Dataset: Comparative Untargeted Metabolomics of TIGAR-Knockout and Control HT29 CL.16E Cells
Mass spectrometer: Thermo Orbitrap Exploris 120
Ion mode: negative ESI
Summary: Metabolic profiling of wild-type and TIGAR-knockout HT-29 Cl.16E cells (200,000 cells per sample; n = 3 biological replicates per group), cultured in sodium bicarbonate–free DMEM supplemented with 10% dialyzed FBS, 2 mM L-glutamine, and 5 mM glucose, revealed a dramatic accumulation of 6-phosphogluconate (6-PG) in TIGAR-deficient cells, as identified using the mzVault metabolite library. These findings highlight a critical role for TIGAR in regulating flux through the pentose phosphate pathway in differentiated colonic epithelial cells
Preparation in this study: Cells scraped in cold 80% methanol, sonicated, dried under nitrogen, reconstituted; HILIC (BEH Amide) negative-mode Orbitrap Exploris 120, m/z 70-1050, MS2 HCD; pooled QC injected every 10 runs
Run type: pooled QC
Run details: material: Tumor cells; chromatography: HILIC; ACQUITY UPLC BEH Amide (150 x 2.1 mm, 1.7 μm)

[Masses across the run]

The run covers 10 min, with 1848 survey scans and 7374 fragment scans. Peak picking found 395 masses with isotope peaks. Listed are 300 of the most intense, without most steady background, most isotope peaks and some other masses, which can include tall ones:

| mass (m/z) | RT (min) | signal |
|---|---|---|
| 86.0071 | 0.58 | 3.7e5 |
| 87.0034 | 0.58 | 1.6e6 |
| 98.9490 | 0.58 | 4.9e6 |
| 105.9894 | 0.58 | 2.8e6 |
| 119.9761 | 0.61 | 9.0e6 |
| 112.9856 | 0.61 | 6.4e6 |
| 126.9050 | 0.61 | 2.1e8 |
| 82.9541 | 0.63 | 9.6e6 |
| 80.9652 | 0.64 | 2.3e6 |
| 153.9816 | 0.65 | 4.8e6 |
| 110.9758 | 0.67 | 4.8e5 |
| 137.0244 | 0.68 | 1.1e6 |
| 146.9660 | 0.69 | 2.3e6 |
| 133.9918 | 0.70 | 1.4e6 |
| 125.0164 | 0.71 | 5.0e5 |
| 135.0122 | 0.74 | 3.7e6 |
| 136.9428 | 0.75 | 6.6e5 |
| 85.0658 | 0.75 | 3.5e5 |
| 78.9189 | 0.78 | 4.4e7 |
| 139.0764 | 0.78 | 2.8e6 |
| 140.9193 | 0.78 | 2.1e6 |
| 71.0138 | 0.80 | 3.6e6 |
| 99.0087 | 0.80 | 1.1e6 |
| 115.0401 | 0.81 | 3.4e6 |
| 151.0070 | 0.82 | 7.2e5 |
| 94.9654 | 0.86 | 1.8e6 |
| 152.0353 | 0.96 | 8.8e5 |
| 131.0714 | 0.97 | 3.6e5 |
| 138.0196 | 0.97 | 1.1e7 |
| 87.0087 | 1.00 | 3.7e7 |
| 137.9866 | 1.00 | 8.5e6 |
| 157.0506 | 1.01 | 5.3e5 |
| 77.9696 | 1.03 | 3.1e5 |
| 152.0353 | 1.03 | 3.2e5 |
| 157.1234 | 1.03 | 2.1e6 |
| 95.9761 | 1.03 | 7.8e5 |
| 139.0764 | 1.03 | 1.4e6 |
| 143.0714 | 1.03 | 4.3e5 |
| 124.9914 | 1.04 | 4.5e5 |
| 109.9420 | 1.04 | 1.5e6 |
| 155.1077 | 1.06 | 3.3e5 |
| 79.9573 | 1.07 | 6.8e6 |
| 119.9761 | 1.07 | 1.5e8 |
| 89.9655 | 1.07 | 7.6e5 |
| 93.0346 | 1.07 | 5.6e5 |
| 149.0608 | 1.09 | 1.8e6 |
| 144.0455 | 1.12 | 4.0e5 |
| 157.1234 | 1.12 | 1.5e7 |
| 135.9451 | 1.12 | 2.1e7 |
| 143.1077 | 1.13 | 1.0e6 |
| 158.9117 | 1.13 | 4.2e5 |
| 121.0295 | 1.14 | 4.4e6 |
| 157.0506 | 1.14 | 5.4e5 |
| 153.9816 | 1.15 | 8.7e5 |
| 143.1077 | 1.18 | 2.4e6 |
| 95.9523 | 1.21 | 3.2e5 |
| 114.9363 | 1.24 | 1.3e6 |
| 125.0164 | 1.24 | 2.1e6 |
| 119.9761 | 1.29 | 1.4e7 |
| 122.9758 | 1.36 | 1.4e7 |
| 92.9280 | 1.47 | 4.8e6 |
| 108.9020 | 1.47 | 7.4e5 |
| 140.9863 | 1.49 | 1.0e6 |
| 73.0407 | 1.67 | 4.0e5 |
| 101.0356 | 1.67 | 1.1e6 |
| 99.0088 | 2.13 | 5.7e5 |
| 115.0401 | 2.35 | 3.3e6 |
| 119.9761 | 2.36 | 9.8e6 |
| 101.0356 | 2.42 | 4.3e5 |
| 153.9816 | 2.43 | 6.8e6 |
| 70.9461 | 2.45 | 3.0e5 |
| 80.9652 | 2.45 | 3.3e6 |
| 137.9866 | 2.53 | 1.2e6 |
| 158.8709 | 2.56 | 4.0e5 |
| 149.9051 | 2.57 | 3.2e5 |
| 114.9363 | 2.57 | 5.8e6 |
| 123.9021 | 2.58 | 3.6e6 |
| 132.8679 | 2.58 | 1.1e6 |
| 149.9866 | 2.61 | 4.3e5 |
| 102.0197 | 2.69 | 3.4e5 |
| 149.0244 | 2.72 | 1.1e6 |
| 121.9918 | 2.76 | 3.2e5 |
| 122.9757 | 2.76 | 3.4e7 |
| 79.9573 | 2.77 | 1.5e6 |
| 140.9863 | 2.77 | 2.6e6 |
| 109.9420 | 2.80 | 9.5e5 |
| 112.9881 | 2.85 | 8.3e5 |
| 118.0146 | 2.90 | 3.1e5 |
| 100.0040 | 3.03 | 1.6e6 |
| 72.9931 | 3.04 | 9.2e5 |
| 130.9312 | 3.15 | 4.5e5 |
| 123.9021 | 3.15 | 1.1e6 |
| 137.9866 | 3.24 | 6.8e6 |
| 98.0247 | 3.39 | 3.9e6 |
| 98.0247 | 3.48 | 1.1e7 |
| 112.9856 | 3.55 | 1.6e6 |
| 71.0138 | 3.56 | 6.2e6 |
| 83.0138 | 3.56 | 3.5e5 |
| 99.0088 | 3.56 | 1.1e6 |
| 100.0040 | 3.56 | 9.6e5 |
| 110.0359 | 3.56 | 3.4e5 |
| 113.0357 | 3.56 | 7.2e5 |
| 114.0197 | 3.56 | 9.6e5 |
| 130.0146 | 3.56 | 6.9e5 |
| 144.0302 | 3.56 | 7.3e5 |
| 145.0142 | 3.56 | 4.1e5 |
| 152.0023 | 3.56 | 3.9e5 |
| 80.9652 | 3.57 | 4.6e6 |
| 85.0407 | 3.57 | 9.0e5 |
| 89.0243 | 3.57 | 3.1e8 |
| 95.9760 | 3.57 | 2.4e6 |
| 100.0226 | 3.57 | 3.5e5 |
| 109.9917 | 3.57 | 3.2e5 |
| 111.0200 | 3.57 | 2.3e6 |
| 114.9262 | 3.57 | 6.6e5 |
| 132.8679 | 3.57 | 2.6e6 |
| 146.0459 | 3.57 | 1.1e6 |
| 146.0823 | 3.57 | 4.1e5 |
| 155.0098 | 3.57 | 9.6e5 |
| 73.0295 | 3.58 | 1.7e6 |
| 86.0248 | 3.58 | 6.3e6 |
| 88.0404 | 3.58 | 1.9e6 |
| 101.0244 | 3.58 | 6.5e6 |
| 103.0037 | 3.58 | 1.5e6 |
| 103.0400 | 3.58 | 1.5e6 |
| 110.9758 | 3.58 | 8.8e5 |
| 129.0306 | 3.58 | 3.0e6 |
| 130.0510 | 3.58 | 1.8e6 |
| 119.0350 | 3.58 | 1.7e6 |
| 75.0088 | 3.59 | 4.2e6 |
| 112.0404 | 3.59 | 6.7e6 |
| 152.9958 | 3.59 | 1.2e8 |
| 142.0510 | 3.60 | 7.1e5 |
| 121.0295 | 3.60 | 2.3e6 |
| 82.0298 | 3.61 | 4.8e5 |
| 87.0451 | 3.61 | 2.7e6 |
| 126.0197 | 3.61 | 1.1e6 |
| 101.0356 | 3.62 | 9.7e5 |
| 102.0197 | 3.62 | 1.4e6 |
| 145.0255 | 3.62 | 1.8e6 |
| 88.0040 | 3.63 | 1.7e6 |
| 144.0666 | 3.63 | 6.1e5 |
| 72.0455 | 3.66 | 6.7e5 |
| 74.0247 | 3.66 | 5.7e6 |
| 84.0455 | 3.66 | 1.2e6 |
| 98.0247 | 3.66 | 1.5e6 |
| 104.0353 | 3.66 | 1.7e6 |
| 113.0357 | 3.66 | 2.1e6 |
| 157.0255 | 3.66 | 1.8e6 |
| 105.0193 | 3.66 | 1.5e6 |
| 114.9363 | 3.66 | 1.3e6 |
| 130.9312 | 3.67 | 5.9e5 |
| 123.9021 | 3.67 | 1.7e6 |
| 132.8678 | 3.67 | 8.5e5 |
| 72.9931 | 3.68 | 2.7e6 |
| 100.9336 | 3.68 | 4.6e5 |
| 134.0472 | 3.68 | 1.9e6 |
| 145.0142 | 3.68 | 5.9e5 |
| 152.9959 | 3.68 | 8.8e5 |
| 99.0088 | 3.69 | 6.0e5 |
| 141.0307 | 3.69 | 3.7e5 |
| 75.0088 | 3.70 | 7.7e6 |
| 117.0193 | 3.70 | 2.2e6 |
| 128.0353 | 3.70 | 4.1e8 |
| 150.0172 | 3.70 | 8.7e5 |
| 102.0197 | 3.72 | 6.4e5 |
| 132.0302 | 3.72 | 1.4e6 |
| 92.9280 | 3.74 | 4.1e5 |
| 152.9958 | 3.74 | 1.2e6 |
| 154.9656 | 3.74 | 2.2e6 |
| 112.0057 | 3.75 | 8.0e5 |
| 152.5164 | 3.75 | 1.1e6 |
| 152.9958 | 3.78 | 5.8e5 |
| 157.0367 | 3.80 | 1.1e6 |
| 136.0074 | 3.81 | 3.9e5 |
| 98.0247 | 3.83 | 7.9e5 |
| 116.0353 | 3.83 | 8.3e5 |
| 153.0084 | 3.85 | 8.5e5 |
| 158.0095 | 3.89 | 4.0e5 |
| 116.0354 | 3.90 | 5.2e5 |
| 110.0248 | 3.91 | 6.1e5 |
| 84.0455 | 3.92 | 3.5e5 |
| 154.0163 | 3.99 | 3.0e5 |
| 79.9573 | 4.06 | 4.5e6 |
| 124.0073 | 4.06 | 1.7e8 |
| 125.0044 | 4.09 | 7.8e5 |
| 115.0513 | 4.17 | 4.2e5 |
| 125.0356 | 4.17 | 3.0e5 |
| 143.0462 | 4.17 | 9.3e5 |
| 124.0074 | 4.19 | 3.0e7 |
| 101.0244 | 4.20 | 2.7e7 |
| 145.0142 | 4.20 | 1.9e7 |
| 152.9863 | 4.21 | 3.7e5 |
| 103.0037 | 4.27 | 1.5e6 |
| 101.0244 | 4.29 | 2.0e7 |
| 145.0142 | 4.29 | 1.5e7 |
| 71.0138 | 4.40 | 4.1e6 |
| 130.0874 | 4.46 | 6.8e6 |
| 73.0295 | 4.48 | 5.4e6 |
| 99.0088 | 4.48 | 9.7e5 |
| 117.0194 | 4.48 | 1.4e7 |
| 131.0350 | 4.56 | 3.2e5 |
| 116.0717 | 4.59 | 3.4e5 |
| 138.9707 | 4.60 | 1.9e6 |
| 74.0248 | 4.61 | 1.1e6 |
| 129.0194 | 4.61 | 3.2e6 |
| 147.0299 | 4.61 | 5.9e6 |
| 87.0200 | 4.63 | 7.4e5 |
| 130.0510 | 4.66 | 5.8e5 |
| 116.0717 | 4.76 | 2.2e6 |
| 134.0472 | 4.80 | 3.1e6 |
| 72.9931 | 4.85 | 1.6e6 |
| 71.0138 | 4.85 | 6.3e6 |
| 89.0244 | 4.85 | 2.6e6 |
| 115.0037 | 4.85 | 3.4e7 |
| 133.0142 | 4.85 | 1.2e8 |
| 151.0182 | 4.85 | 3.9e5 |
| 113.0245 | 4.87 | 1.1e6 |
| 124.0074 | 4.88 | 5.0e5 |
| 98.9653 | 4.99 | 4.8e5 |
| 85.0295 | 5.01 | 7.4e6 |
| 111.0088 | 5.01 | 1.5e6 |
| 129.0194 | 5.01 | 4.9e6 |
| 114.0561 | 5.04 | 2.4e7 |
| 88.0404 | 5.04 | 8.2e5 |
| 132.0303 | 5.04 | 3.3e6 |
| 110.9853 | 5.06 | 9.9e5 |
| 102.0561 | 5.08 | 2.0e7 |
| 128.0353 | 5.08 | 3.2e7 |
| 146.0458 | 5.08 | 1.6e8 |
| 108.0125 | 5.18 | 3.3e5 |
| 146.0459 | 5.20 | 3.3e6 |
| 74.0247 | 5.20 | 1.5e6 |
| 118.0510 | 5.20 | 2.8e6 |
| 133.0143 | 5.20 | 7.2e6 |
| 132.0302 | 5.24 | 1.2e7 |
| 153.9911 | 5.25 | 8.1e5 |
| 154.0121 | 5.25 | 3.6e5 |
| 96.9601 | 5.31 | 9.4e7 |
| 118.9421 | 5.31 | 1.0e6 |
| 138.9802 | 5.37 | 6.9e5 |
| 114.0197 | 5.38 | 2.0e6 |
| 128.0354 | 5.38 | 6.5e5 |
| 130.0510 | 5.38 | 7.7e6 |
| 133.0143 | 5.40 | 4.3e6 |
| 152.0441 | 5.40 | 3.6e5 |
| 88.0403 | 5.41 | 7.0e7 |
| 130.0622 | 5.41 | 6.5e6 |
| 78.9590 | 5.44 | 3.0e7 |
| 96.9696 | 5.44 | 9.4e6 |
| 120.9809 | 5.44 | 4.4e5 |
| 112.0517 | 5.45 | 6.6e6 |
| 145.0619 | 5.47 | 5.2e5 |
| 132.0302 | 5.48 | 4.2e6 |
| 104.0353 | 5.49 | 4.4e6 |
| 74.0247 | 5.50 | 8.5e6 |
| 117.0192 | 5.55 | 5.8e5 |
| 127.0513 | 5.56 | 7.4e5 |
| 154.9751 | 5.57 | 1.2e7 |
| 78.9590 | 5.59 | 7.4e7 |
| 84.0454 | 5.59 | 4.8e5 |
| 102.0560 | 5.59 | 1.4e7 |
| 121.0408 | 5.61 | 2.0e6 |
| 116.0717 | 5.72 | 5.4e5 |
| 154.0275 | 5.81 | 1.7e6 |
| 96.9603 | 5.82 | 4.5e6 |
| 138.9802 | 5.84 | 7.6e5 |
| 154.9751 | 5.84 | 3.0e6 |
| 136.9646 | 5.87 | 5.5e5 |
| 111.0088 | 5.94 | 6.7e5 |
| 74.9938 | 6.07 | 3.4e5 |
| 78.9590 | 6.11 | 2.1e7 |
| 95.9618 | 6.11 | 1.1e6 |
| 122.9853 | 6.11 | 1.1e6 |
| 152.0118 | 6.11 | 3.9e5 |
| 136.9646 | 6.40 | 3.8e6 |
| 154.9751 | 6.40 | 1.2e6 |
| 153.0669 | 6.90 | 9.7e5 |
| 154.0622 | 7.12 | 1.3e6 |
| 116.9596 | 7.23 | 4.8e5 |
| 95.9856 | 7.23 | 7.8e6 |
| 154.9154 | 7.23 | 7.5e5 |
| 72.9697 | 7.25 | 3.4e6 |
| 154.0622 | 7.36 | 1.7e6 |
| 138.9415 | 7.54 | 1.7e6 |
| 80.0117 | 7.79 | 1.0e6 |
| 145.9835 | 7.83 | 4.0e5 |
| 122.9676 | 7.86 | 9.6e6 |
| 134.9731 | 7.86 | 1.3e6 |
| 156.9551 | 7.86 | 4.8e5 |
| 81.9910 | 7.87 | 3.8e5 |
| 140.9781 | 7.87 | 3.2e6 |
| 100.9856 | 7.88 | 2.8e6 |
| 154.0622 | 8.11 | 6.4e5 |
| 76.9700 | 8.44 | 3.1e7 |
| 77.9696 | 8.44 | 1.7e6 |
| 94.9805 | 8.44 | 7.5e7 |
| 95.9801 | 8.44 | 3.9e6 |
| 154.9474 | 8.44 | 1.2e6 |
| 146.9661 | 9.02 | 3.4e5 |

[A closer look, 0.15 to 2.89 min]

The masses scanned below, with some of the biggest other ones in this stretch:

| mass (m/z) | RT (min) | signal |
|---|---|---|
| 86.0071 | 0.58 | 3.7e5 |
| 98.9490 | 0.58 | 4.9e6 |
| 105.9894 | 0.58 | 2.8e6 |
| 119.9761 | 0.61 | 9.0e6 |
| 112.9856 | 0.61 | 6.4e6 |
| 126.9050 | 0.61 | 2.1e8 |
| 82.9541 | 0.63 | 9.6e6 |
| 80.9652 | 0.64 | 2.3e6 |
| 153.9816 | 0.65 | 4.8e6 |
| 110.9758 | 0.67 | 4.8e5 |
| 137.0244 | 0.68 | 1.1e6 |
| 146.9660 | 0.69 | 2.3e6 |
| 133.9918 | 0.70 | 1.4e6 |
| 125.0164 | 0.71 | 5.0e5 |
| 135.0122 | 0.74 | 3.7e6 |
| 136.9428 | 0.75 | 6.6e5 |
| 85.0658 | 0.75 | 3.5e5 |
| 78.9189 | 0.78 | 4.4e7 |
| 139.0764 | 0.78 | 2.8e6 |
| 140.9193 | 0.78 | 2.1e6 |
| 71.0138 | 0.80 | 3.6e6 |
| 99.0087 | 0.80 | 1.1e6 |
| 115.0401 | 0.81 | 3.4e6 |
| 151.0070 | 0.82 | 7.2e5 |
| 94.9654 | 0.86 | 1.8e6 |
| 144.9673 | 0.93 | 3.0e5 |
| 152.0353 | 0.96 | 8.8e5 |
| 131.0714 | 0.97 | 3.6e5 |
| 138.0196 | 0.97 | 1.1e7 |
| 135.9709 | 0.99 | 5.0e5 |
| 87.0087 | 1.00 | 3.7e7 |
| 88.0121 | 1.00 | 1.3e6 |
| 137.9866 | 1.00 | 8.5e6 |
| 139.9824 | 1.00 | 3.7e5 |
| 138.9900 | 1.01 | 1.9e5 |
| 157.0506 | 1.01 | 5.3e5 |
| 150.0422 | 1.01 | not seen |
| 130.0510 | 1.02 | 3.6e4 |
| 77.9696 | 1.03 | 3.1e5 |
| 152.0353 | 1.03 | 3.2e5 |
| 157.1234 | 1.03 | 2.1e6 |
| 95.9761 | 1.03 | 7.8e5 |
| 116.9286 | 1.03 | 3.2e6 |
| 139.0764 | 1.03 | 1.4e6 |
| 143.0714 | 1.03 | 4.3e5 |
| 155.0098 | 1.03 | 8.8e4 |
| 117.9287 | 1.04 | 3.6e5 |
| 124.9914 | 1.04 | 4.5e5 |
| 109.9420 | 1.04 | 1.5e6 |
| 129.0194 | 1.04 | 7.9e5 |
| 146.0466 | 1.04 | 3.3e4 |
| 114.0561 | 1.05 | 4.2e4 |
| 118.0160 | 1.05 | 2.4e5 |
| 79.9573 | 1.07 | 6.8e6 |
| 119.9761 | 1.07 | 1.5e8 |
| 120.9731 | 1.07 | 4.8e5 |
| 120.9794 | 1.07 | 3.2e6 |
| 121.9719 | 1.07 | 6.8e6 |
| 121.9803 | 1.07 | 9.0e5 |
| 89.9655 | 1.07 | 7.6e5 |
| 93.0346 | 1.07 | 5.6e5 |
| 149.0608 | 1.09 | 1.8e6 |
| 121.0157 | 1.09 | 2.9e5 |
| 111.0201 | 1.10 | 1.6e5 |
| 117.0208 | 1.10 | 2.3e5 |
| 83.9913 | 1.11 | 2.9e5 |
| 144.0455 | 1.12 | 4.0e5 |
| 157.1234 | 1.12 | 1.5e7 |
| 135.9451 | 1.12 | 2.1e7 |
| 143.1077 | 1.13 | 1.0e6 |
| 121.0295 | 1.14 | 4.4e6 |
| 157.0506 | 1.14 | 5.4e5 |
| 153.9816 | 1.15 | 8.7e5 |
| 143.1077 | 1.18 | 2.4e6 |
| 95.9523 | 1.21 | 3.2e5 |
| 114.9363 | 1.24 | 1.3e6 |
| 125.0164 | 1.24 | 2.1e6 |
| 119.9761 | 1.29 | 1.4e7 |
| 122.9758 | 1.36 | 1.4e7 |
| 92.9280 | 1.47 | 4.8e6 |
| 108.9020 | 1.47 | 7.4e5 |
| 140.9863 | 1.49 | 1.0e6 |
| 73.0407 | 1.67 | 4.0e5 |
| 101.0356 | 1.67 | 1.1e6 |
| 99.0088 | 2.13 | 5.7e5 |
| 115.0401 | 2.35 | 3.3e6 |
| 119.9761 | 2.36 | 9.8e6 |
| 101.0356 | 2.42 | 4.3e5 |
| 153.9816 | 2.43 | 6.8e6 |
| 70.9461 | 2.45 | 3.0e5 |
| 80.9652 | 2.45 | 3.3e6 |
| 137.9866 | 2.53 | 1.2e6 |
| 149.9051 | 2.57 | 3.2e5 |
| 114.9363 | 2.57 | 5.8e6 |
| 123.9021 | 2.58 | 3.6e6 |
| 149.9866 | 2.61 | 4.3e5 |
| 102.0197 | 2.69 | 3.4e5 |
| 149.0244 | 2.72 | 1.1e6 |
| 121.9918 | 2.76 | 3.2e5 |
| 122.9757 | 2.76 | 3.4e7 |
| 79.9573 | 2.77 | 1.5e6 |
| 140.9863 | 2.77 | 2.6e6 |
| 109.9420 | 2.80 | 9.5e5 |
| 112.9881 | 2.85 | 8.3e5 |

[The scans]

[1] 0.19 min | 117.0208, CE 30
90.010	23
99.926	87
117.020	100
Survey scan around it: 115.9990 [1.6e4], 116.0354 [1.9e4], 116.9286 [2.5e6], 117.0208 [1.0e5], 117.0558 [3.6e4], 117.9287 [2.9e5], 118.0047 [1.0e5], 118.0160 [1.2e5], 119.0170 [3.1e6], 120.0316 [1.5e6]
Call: Reads as inorganic or metal-containing ion. The spectrum may be mixed.

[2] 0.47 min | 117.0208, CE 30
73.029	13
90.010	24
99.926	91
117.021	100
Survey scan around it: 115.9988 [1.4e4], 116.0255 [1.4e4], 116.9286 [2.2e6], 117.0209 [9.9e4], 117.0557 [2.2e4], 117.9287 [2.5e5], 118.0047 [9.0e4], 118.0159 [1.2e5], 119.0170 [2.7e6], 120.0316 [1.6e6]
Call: Reads as inorganic or metal-containing ion. The spectrum may be mixed.

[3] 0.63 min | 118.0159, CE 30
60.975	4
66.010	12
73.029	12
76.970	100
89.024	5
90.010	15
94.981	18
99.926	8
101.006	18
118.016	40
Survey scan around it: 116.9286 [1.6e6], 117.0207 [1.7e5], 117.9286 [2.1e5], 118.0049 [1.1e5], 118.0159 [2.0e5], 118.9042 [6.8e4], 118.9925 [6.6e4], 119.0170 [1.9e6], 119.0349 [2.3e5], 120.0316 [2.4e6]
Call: No formula scored well. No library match. The spectrum may be mixed.

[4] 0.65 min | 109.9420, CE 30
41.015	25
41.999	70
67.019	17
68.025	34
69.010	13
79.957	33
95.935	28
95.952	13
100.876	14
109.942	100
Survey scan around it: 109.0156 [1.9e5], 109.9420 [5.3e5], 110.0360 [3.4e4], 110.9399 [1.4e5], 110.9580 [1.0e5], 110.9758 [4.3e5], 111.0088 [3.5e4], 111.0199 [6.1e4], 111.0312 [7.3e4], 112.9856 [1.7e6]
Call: No formula scored well. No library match.

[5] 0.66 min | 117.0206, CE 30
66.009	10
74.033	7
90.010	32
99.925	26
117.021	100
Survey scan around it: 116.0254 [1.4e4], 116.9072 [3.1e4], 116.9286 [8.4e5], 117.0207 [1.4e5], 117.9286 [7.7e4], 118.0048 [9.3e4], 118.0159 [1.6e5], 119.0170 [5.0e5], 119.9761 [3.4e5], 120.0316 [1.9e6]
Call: Ion formula probably C5HN4-. Possibly formed in the source. The spectrum may be mixed.

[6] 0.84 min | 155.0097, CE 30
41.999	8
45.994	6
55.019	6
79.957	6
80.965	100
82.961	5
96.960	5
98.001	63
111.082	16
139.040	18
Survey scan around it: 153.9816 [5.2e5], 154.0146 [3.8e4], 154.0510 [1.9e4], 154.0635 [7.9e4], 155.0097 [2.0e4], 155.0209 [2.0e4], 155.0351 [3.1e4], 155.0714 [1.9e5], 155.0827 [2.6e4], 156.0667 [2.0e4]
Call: Ion formula C5H3N2O4-; adduct and structure open. A better scan would help confirm this. The spectrum may be mixed.

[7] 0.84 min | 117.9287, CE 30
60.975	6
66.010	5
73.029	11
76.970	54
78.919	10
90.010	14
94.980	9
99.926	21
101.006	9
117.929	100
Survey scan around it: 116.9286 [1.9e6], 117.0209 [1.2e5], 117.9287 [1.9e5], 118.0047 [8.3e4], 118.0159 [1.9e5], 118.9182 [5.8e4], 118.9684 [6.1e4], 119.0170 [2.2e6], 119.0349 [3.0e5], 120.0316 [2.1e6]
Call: Reads as inorganic or metal-containing ion. The spectrum may be mixed.

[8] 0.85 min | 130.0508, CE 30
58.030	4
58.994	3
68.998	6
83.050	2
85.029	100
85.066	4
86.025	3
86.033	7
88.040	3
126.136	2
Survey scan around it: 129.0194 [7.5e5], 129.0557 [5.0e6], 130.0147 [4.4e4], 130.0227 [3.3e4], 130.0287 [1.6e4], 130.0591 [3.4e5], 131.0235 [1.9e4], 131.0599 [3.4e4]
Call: Ion formula C5H8NO3-; adduct and structure open.
Assigned peaks:
- m/z 68.998 C3HO2- loss of C2H7NO
- m/z 85.029 C4H5O2- loss of CH3NO

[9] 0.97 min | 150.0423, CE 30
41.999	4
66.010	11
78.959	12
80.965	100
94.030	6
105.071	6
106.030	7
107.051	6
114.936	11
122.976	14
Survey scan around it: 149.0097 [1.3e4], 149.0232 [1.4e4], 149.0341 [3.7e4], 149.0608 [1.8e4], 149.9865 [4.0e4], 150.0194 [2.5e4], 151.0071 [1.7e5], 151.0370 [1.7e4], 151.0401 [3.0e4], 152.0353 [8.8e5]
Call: C5H4N5O-; most likely C5H5N5O as [M-H]-. No structure assigned. Much of the strong signal is not assigned to this ion.

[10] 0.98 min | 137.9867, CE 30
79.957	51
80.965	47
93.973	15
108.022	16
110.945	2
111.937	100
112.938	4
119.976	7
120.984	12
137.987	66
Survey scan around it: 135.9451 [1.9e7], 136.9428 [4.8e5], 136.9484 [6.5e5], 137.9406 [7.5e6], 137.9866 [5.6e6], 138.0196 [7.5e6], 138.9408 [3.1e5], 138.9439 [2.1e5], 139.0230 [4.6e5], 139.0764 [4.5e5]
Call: Reads as inorganic or metal-containing ion. The spectrum may be mixed.

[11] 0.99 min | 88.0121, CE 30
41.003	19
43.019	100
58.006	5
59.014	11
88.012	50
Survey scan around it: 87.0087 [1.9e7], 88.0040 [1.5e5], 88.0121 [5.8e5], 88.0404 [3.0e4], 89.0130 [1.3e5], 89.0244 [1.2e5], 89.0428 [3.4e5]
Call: C3H3O3-; most likely C3H4O3 as [M-H]-. No structure assigned. The selected precursor is its M+1 isotope peak.

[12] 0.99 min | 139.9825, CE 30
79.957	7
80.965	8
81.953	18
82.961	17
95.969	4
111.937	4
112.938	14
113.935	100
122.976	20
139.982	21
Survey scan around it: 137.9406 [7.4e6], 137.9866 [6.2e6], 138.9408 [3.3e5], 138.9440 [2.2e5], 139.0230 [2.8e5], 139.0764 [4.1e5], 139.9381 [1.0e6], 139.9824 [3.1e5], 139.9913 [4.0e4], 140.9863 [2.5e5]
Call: Reads as inorganic or metal-containing ion. The spectrum may be mixed.

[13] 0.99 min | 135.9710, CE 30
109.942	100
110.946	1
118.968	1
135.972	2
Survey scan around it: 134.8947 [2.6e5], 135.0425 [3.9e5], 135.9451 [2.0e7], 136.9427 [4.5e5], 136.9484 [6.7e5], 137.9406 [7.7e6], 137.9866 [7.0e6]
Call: Ion formula C2H2NO4S-; adduct and structure open. Another ion of the same compound would help confirm this. The spectrum may be mixed.

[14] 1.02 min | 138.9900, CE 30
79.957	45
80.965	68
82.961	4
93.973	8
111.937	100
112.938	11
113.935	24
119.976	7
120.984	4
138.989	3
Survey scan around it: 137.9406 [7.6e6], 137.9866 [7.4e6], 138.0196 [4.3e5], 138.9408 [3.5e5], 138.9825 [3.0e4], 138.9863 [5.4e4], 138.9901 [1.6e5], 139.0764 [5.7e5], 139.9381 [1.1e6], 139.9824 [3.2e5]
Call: Reads as inorganic or metal-containing ion. The spectrum may be mixed.

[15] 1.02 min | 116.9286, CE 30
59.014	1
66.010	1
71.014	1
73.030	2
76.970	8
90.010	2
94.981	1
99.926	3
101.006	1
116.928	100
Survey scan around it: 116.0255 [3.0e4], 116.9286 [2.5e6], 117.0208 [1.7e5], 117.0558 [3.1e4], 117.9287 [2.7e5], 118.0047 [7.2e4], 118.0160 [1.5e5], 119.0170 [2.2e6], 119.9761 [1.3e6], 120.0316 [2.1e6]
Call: No formula scored well. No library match.

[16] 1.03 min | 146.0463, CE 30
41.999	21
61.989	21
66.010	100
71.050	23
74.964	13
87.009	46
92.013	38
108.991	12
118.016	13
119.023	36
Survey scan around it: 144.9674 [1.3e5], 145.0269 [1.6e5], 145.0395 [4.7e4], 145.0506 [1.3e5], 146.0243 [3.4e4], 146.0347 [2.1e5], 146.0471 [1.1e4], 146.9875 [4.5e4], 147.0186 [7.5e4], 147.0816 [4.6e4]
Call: Ion formula C5H8NO4-; adduct and structure open. The spectrum may be mixed.

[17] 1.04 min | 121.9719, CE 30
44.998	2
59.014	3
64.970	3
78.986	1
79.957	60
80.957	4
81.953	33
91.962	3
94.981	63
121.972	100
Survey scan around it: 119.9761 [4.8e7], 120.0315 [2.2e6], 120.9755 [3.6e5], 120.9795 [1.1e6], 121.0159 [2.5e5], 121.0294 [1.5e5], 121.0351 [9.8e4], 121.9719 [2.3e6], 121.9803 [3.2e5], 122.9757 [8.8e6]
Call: Reads as inorganic or metal-containing ion.

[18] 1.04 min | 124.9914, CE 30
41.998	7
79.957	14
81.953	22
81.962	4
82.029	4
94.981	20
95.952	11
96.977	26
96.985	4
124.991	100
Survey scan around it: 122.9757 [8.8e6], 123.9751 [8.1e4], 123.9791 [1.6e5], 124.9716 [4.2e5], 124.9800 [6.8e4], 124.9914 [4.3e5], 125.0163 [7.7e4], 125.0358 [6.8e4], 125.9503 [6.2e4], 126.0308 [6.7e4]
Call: C2H5O4S-; most likely C2H6O4S as [M-H]-. No structure assigned. The spectrum may be mixed.

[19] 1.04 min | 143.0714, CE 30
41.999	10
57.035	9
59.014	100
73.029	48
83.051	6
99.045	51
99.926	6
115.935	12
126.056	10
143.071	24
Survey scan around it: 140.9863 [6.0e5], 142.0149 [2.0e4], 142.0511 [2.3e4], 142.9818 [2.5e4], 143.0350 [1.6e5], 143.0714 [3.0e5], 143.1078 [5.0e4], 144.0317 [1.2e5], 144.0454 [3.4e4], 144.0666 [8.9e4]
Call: C7H11O3-; most likely C7H12O3 as [M-H]-. No structure assigned.
Assigned peaks:
- m/z 57.035 C3H5O- loss of C4H6O2
- m/z 59.014 C2H3O2- loss of C5H8O
- m/z 73.029 C3H5O2- loss of C4H6O
- m/z 83.051 C5H7O- loss of C2H4O2
- m/z 99.045 C5H7O2- loss of C2H4O
- m/z 143.071 precursor

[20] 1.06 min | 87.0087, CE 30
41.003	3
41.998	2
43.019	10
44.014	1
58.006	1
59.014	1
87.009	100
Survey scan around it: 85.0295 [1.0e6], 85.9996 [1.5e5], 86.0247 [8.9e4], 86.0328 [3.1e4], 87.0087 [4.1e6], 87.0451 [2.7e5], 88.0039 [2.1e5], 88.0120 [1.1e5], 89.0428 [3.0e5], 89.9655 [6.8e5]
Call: Ion formula C3H3O3-; adduct and structure open.
Assigned peaks:
- m/z 41.003 C2HO- loss of CH2O2
- m/z 43.019 C2H3O- loss of CO2
- m/z 59.014 C2H3O2- loss of CO
- m/z 87.009 precursor

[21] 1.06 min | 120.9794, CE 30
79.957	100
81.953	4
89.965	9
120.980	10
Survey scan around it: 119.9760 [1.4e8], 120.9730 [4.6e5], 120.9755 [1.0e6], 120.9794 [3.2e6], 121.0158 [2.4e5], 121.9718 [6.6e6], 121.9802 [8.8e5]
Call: C2H2NO3S-; most likely C2H3NO3S as [M-H]-. No structure assigned. The selected precursor is its M+1 isotope peak.

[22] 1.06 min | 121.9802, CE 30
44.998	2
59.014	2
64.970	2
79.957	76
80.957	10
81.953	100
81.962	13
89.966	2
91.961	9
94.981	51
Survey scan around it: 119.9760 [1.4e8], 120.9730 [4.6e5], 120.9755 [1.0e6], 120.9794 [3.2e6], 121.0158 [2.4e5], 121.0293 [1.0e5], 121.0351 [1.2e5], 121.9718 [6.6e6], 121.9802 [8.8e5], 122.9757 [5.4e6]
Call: Reads as inorganic or metal-containing ion. The spectrum may be mixed.

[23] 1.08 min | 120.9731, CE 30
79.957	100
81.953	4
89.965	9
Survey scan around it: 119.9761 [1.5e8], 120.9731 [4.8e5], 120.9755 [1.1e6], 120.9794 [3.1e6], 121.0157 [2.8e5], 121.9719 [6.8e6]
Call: Reads as inorganic or metal-containing ion. The spectrum may be mixed.

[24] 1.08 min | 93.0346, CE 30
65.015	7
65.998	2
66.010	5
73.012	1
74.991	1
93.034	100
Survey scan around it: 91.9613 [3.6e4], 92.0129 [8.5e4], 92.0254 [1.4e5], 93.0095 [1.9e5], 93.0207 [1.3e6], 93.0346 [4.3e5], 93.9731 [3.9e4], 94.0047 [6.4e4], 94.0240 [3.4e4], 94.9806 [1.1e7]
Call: Ion formula probably C6H5O-. Possibly formed in the source. The spectrum may be mixed.

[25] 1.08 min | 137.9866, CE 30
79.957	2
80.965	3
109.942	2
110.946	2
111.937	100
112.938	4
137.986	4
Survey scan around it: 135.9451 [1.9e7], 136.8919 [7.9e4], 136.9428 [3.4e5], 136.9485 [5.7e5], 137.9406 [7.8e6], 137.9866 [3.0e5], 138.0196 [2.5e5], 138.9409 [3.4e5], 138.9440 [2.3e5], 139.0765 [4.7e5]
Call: Reads as inorganic or metal-containing ion. The spectrum may be mixed.

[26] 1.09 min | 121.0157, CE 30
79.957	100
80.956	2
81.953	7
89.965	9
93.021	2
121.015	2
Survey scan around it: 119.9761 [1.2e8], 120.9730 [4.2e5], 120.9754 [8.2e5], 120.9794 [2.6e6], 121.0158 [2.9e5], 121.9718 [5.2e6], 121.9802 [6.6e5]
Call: Reads as inorganic or metal-containing ion. The spectrum may be mixed.

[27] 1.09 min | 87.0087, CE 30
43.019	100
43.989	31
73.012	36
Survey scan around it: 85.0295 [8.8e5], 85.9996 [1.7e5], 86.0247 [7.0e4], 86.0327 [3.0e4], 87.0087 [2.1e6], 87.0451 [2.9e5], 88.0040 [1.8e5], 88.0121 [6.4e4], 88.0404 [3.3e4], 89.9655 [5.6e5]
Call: Ion formula C3H3O3-; adduct and structure open.
Assigned peaks:
- m/z 43.019 C2H3O- loss of CO2

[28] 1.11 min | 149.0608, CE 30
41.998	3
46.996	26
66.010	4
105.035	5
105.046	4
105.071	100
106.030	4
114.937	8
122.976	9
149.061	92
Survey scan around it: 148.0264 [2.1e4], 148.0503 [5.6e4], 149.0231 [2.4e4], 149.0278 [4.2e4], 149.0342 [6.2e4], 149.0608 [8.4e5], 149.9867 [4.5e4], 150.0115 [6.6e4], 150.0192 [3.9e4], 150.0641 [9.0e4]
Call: C9H9O2-; most likely C9H10O2 as [M-H]-. No structure assigned.
Chance of each structure for C9H10O2 [M-H]-:
- Hydrocinnamic acid, O=C(O)CCc1ccccc1 (0.29)
- 2,3-dimethylbenzoic acid, Cc1cccc(C(=O)O)c1C (0.12)
- 2,6-dimethylbenzoic acid, Cc1cccc(C)c1C(=O)O (0.08)
- 2,4-dimethylbenzoic acid, Cc1ccc(C(=O)O)c(C)c1 (0.06)
- Hydratropic acid, CC(C(=O)O)c1ccccc1 (0.06)
- none of these (0.39)
Assigned peaks:
- m/z 105.035 C7H5O- loss of C2H4O
- m/z 105.071 C8H9- loss of CO2
- m/z 149.061 precursor

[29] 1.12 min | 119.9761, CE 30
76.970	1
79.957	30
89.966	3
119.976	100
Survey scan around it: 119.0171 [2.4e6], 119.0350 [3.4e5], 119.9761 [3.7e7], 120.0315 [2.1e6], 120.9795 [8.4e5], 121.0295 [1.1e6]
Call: C2H2NO3S-; most likely C2H3NO3S as [M-H]-. No structure assigned.
Chance of each structure for C2H3NO3S [M-H]-:
- cyanomethanesulfonic acid, N#CCS(=O)(=O)O (0.31)
- 1H-azirine-2-sulfonic acid, O=S(=O)(O)C1=CN1 (0.03)
- none of these (0.66)
Assigned peaks:
- m/z 89.966 CNO2S- loss of CH2O
- m/z 119.976 precursor

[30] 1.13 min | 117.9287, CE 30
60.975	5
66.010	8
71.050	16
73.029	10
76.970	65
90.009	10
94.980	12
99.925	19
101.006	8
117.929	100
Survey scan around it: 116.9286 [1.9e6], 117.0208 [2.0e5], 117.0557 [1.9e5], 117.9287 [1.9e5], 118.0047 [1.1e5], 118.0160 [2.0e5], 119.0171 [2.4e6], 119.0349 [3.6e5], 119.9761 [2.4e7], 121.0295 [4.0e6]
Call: Reads as inorganic or metal-containing ion. The spectrum may be mixed.

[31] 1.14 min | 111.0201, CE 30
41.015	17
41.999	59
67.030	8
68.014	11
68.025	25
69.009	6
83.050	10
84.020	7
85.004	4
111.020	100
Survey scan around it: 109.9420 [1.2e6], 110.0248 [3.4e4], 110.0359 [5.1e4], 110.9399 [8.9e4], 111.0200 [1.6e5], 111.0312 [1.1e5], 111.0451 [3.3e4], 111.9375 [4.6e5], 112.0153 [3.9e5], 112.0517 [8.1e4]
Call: C4H3N2O2-; most likely C4H4N2O2 as [M-H]-. No structure assigned.
Chance of each structure for C4H4N2O2 [M-H]-:
- Uracil, O=c1cc[nH]c(=O)[nH]1 (0.19)
- 4-hydroxy-1H-pyrimidin-6-one, O=c1cc(O)nc[nH]1 (0.11)
- none of these (0.70)
Assigned peaks:
- m/z 41.999 CNO- loss of C3H3NO
- m/z 67.030 C3H3N2- loss of CO2
- m/z 68.014 C3H2NO- loss of HNCO
- m/z 69.009 C2HN2O- loss of C2H2O
- m/z 85.004 C2HN2O2- loss of C2H2
- m/z 111.020 precursor

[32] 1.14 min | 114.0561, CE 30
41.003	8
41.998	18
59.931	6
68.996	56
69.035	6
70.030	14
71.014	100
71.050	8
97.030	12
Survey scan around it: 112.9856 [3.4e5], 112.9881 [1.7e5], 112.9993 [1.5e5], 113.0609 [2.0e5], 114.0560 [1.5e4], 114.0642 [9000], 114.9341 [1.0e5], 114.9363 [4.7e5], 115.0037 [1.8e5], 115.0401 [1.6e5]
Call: Ion formula C5H8NO2-; adduct and structure open.
Assigned peaks:
- m/z 41.003 C2HO- loss of C3H7NO
- m/z 41.998 CNO- loss of C4H8O
- m/z 69.035 C4H5O- loss of CH3NO
- m/z 70.030 C3H4NO- loss of C2H4O
- m/z 71.014 C3H3O2- loss of C2H5N
- m/z 71.050 C4H7O- loss of HNCO
- m/z 97.030 C5H5O2- loss of NH3

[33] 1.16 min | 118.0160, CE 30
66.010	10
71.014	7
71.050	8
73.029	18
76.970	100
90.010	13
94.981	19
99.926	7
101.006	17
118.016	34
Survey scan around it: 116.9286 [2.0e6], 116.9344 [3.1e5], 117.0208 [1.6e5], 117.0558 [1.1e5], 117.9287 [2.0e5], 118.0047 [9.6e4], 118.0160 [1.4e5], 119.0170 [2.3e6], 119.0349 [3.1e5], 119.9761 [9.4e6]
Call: By mass alone: 71.014 C3H3O2-. No formula scored well. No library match. The spectrum may be mixed.

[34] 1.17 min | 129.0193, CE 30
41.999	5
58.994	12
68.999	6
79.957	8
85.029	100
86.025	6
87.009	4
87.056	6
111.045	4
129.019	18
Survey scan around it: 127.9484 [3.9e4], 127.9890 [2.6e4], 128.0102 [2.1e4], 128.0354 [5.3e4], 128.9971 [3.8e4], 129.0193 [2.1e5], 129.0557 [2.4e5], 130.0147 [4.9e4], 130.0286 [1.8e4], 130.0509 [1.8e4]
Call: Ion formula C5H5O4-; adduct and structure open.
Assigned peaks:
- m/z 68.999 C3HO2- loss of C2H4O2
- m/z 85.029 C4H5O2- loss of CO2
- m/z 87.009 C3H3O3- loss of C2H2O
- m/z 129.019 precursor

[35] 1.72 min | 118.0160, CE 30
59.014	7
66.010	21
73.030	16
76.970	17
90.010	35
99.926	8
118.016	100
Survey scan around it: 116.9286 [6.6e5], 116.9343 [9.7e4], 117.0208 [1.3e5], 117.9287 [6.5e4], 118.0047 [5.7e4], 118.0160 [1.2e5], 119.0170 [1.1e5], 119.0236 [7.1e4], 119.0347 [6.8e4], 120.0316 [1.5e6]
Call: By mass alone: 59.014 C2H3O2-. No formula scored well. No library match. The spectrum may be mixed.

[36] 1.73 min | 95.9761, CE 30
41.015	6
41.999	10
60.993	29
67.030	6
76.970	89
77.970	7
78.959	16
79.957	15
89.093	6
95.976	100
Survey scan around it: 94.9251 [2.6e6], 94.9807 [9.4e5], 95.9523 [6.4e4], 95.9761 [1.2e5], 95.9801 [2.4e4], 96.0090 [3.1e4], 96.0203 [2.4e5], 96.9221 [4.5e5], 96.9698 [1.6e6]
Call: Ion formula probably H2NO3S-. Possibly formed in the source. The spectrum may be mixed.

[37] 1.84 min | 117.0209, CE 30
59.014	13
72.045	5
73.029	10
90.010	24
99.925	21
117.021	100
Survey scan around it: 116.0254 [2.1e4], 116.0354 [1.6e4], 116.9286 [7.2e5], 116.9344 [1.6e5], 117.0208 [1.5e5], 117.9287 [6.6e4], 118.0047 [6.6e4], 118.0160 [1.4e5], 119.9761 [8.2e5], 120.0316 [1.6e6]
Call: Mass differences fit HCN to 90.010. By mass alone: 73.029 C3H5O2-, 59.014 C2H3O2-. No formula scored well. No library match. The spectrum may be mixed.

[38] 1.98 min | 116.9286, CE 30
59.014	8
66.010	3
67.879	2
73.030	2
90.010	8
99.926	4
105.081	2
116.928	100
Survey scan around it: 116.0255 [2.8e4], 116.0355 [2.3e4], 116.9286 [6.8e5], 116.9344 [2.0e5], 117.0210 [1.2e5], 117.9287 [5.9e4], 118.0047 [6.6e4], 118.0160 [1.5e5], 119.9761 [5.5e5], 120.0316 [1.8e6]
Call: No formula scored well. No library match.

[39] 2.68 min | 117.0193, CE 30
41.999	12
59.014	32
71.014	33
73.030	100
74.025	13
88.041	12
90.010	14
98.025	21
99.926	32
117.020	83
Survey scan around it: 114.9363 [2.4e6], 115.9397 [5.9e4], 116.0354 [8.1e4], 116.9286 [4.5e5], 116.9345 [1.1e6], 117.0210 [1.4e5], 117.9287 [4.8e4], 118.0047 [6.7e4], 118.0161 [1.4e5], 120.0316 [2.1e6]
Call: Ion formula C4H5O4-; adduct and structure open.
Assigned peaks:
- m/z 59.014 C2H3O2- loss of C2H2O2
- m/z 71.014 C3H3O2- loss of CH2O2
- m/z 73.030 C3H5O2- loss of CO2
- m/z 117.020 precursor

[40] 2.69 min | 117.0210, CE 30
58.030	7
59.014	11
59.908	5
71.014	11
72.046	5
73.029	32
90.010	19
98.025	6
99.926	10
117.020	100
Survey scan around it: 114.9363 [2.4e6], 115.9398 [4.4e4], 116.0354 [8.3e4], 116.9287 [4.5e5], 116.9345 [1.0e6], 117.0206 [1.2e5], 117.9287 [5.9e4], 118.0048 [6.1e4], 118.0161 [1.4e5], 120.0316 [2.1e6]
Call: Mass differences fit HCN to 90.010. By mass alone: 73.029 C3H5O2-, 71.014 C3H3O2-. No formula scored well. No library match. The spectrum may be mixed.

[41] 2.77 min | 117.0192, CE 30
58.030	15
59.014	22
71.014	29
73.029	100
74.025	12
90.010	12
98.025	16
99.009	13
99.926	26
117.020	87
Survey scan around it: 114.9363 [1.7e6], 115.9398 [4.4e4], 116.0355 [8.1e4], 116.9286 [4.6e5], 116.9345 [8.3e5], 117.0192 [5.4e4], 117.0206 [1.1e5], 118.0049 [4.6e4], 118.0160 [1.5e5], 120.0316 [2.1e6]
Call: Ion formula C4H5O4-; adduct and structure open.
Assigned peaks:
- m/z 59.014 C2H3O2- loss of C2H2O2
- m/z 71.014 C3H3O2- loss of CH2O2
- m/z 73.029 C3H5O2- loss of CO2
- m/z 99.009 C4H3O3- loss of H2O
- m/z 117.020 precursor

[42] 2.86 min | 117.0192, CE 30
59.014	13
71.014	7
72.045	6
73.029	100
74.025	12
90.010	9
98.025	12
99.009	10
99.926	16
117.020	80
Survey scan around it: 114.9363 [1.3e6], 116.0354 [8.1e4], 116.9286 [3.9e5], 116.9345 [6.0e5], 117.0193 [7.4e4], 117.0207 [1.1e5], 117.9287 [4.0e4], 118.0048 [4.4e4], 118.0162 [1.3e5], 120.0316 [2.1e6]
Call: Ion formula C4H5O4-; adduct and structure open.
Assigned peaks:
- m/z 59.014 C2H3O2- loss of C2H2O2
- m/z 71.014 C3H3O2- loss of CH2O2
- m/z 73.029 C3H5O2- loss of CO2
- m/z 99.009 C4H3O3- loss of H2O
- m/z 117.020 precursor

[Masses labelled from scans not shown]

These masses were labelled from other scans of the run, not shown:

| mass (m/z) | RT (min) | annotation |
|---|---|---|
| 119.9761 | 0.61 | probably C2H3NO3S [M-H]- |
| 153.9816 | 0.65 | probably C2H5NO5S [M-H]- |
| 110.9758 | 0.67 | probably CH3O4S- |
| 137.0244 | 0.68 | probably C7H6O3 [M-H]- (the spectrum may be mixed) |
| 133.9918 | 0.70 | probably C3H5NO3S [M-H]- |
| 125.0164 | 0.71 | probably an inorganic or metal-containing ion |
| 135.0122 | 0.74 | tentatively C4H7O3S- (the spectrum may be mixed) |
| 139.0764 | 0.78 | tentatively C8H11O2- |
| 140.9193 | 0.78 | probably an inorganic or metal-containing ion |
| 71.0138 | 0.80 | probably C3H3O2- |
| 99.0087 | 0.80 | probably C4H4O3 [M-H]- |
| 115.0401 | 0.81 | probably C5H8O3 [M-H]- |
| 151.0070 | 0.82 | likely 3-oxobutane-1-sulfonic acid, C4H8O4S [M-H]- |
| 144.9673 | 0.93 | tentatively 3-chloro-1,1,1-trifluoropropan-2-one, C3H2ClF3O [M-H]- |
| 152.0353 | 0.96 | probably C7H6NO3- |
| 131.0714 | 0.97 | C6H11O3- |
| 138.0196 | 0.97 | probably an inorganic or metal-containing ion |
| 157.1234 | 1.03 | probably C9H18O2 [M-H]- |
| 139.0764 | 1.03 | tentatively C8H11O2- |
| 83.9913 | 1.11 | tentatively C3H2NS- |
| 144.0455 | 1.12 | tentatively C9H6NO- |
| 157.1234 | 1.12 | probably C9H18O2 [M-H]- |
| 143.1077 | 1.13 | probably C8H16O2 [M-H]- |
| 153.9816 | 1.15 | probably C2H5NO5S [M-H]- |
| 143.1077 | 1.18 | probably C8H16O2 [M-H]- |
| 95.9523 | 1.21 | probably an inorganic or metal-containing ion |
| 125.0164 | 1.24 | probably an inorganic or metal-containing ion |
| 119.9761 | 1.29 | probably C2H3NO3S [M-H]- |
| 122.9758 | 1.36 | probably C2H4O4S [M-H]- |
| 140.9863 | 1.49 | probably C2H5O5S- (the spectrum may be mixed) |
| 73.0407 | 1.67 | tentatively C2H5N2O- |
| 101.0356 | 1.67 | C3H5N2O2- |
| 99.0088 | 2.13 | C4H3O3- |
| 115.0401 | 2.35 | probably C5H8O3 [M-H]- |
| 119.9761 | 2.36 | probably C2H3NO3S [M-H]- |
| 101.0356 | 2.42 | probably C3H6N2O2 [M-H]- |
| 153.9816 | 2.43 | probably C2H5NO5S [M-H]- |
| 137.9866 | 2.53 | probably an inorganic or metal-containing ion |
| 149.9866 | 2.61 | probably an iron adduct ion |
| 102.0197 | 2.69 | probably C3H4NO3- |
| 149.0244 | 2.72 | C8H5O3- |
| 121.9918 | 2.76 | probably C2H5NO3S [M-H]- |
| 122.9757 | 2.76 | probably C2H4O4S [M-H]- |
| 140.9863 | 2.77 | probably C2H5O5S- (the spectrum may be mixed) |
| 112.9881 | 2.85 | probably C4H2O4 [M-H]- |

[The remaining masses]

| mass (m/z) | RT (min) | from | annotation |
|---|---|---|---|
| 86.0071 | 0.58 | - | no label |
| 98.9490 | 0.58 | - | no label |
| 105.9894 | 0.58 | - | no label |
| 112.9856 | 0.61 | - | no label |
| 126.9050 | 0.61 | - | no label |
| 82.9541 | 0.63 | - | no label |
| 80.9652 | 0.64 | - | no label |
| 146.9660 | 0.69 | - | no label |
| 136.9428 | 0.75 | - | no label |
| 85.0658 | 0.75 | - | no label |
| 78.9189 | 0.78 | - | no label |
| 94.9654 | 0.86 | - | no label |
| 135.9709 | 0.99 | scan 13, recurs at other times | probably C2H2NO4S- (the spectrum may be mixed) (perhaps background, or a peak's tail) |
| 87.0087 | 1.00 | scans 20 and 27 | C3H3O3- |
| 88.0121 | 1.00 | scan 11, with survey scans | probably an isotope peak of 87.0087 |
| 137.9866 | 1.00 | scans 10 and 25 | probably an inorganic or metal-containing ion |
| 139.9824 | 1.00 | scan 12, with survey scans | probably an isotope peak of 137.9866 |
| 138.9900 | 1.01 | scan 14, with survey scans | probably an isotope peak of 137.9866 |
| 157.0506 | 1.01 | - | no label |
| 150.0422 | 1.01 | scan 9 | probably C5H5N5O [M-H]- (the spectrum may be mixed) (not in the survey scan, so doubtful) |
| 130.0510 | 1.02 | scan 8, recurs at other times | C5H8NO3- (perhaps background, or a peak's tail) |
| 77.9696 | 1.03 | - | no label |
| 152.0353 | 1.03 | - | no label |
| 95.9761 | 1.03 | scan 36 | tentatively H2NO3S- (the spectrum may be mixed) |
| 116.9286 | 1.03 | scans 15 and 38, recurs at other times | no label (perhaps background, or a peak's tail) |
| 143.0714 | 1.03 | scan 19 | probably C7H12O3 [M-H]- |
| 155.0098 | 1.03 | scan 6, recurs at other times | probably C5H3N2O4- (the spectrum may be mixed) (perhaps background, or a peak's tail) |
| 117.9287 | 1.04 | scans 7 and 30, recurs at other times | probably an inorganic or metal-containing ion (perhaps background, or a peak's tail) |
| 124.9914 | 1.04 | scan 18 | probably C2H6O4S [M-H]- (the spectrum may be mixed) |
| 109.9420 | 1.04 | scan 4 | no label |
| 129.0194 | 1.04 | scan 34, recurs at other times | C5H5O4- (perhaps background, or a peak's tail) |
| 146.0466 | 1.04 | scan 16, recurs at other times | probably C5H8NO4- (the spectrum may be mixed) (perhaps background, or a peak's tail) |
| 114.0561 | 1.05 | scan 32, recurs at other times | C5H8NO2- (perhaps background, or a peak's tail) |
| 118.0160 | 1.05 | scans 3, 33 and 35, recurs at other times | no label (perhaps background, or a peak's tail) |
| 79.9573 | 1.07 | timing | probably an in-source fragment of the molecule that gives 119.9761 (C2H3NO3S) |
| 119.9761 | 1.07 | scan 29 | probably C2H3NO3S [M-H]- |
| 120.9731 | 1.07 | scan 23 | probably an inorganic or metal-containing ion |
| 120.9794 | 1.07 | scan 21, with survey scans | probably an isotope peak of 119.9761 |
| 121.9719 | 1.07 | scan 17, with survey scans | probably an isotope peak of 119.9761 |
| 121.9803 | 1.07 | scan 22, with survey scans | probably an isotope peak of 119.9761 |
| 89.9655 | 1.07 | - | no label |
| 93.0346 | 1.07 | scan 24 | tentatively C6H5O- (the spectrum may be mixed) |
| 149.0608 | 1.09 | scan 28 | probably C9H10O2 [M-H]- |
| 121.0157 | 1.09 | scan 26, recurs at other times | probably an inorganic or metal-containing ion (perhaps background, or a peak's tail) |
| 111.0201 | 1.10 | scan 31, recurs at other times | probably C4H4N2O2 [M-H]- (perhaps background, or a peak's tail) |
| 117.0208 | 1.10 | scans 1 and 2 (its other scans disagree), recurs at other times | probably an inorganic or metal-containing ion (perhaps background, or a peak's tail) |
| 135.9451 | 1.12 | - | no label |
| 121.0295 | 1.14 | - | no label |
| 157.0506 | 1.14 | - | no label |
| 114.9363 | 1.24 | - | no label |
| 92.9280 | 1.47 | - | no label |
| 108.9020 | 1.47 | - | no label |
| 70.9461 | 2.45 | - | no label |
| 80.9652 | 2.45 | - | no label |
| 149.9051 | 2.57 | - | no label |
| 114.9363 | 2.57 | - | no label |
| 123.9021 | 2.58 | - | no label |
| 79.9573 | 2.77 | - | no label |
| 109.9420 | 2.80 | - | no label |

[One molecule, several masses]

- At 1.07 min, 2 masses probably come from one molecule, C2H3NO3S: 119.9761 [M-H]- and 79.9573 fragment.